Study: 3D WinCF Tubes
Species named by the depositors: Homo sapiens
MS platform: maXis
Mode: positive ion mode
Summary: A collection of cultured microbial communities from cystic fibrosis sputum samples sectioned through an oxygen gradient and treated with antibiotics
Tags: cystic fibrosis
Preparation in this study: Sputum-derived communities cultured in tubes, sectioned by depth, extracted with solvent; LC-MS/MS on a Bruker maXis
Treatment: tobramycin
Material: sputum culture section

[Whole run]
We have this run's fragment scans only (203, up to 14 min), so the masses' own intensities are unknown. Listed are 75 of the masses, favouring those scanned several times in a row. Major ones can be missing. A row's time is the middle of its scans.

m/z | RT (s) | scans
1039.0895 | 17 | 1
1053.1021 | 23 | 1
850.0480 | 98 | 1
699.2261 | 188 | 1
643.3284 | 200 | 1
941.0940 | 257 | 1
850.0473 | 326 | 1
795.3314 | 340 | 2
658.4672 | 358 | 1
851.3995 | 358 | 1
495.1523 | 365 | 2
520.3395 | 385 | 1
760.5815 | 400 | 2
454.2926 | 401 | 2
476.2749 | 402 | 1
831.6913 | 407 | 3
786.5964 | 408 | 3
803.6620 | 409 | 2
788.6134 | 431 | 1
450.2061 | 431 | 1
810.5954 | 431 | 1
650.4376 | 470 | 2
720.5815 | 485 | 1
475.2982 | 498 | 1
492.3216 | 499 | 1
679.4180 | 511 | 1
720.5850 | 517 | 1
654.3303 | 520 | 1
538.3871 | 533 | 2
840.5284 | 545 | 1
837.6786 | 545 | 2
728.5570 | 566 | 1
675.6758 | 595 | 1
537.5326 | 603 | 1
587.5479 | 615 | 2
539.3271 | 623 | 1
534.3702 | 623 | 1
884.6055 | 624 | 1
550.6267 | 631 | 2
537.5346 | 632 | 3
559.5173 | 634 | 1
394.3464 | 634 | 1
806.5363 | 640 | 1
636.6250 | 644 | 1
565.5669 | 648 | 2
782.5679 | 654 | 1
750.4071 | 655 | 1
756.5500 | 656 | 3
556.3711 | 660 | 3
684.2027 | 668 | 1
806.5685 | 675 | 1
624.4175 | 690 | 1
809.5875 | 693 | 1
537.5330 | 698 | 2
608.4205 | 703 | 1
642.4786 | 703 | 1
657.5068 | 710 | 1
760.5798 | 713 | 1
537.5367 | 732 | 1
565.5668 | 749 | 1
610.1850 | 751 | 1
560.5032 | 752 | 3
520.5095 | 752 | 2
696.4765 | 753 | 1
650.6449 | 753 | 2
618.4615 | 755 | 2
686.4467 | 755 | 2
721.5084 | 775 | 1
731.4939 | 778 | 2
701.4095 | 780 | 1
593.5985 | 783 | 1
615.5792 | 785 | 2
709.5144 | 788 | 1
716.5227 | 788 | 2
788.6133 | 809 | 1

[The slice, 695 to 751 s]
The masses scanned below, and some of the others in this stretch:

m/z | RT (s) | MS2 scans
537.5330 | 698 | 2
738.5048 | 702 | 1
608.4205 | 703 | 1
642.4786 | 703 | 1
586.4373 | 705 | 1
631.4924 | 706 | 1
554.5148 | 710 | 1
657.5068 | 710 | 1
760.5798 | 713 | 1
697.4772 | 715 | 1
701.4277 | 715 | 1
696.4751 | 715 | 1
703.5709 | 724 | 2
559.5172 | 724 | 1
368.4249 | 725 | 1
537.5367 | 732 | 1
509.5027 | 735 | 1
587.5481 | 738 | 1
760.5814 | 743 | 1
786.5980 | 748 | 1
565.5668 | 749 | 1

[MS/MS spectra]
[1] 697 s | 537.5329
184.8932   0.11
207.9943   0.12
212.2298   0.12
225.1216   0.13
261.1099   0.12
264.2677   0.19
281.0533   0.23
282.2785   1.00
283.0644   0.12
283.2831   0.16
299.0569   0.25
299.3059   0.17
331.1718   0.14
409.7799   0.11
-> Ion formula probably C34H69N2O2+. A better scan would help confirm this. Some main peaks are unassigned, so the spectrum may be mixed.

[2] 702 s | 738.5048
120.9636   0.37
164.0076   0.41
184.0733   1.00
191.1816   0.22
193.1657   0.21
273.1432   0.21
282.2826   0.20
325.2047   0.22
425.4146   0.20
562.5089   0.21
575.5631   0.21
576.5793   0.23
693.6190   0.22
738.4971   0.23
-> Ion formula probably C39H74NNaO8P+.
Peak assignments: 164.0076 C2H8NNaO4P+; 425.4146 C31H53+; 738.4971 C39H74NNaO8P+ precursor

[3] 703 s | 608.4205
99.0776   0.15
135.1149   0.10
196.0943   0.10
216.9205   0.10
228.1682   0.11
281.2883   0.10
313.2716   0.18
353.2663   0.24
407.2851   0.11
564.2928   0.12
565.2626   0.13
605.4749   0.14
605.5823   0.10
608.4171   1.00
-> Ion formula probably C36H60NNaO3P+. This ion alone may not settle the call.

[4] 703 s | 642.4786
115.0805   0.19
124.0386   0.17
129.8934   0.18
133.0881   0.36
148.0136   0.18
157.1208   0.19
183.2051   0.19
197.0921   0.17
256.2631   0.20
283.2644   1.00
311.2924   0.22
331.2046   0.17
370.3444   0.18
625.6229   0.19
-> Ion formula probably C32H68NO11+. The call may need more than this one scan.

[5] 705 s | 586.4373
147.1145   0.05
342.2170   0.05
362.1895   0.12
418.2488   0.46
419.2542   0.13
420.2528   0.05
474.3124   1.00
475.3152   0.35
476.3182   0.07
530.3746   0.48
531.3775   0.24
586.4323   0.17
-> C36H61NO3P+; most likely C36H60NO3P as [M+H]+. No structure assigned. Likely class: Benzene and substituted derivatives.
Peak assignments: 342.2170 C18H33NO3P+; 362.1895 C20H29NO3P+; 418.2488 C24H37NO3P+; 474.3124 C28H45NO3P+; 530.3746 C32H53NO3P+; 586.4323 C36H61NO3P+ precursor
Structure candidates for C36H60NO3P [M+H]+, most likely first: CCCCN(CCCC)P(=O)(Oc1ccc(C(C)(C)C)cc1C(C)(C)C)Oc1ccc(C(C)(C)C)cc1C(C)(C)C (in silico) 0.11; CC(C)(C)c1cc(C(C)(C)C)c(OP(N)(=O)Oc2c(C(C)(C)C)cc(C(C)(C)C)cc2C(C)(C)C)c(C(C)(C)C)c1 (in silico) 0.03; not listed 0.86

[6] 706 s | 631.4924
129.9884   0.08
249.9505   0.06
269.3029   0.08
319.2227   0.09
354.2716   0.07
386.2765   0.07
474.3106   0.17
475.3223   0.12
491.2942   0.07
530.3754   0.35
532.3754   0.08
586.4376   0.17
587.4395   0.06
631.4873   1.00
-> Ion formula probably C39H67O6+. A better scan would help confirm this.

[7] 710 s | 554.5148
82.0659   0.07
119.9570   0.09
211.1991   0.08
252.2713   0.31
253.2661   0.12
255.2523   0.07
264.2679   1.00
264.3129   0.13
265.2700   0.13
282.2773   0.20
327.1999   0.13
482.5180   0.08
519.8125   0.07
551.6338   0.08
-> Probably Cer 34:1;O3, C34H67NO4, as [M+H]+.
Peak assignments: 82.0659 C5H8N+; 264.2679 C18H34N+; 282.2773 C18H36NO+

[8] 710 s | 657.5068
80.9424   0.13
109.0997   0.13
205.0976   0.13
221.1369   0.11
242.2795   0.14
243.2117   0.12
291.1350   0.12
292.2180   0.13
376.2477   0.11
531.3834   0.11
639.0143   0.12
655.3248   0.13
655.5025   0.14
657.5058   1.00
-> Ion formula probably C39H70NaO6+. This ion alone may not settle the call.

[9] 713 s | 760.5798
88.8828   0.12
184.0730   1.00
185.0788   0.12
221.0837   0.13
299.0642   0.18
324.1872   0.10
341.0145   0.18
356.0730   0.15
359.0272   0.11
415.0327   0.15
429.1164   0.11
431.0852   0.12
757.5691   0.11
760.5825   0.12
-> Tentatively the lipid PC 34:1 (C42H82NO8P, [M+H]+).

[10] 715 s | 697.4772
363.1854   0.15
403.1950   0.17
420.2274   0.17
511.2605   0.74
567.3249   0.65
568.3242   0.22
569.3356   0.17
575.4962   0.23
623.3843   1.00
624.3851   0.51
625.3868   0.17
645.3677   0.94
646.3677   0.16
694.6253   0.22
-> Ion formula C37H71NaO8P+; adduct and structure open. This ion alone may not settle the call. Some main peaks are unassigned, so the spectrum may be mixed.

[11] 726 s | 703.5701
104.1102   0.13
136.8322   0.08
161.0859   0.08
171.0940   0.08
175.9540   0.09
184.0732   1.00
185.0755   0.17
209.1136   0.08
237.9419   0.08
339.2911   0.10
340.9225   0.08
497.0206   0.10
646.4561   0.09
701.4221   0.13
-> Tentatively the lipid SM 34:1;O2 (C39H79N2O6P, [M+H]+).

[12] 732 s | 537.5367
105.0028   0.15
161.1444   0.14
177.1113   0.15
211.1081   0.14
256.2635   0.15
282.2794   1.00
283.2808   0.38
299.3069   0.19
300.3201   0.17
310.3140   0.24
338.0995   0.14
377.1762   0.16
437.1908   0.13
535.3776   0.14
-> Ion formula probably C34H69N2O2+. A better scan would help confirm this. Some main peaks are unassigned, so the spectrum may be mixed.

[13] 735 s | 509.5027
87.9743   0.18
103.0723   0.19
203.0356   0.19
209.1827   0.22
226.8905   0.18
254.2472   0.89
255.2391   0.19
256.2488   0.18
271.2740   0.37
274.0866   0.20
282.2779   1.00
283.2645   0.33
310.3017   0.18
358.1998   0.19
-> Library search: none. Candidate ion formulas, none certain: C32H65N2O2+, score 0.21.

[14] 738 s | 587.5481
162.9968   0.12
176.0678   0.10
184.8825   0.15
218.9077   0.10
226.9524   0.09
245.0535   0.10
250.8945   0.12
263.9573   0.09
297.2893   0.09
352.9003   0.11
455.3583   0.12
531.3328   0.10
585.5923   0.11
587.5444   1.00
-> Ion formula probably C36H72N2NaO2+. This ion alone may not settle the call.

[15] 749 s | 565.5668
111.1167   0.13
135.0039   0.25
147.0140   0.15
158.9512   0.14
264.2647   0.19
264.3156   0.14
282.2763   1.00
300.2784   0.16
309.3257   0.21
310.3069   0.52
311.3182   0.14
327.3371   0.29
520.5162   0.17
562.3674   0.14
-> Ion formula probably C36H73N2O2+. The call may need more than this one scan.
Peak assignments: 111.1167 C8H15+; 282.2763 C18H36NO+; 309.3257 C20H41N2+; 310.3069 C20H40NO+; 327.3371 C20H43N2O+
Structure candidates for C36H72N2O2 [M+H]+, most likely first: N-[2-(hexadecanoylamino)ethyl]octadecanamide, CCCCCCCCCCCCCCCCCC(=O)NCCNC(=O)CCCCCCCCCCCCCCC 0.11; CCCCCCCCCCCCCCCC(=O)NCCN(CC)C(=O)CCCCCCCCCCCCCCC (in silico) 0.05; not listed 0.84

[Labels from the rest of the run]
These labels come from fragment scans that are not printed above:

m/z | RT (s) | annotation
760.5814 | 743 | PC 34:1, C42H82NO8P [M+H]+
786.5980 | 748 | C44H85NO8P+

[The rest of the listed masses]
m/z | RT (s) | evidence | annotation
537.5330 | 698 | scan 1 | tentatively C34H69N2O2+ (the spectrum may be mixed)
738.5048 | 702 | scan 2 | tentatively C39H74NNaO8P+
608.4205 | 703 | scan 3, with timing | probably [M+Na]+ of the molecule that gives 586.4373 (C36H60NO3P)
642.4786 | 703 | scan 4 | tentatively C32H68NO11+
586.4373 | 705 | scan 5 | probably C36H60NO3P [M+H]+
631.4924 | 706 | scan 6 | tentatively C39H67O6+
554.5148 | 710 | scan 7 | likely Cer 34:1;O3, C34H67NO4 [M+H]+
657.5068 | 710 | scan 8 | tentatively C39H70NaO6+
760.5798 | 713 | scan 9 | tentatively PC 34:1, C42H82NO8P [M+H]+
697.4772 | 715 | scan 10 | probably C37H71NaO8P+ (the spectrum may be mixed)
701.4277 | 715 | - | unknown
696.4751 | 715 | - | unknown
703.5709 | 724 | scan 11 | tentatively SM 34:1;O2, C39H79N2O6P [M+H]+
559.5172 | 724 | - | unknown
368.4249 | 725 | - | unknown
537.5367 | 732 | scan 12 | tentatively C34H69N2O2+ (the spectrum may be mixed)
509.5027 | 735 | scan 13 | unknown
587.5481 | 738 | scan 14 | tentatively C36H72N2NaO2+
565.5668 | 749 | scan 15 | tentatively C36H73N2O2+

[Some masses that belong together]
- At 705 s, 2 masses probably come from one molecule, C36H60NO3P: 586.4373 [M+H]+ and 608.4205 [M+Na]+.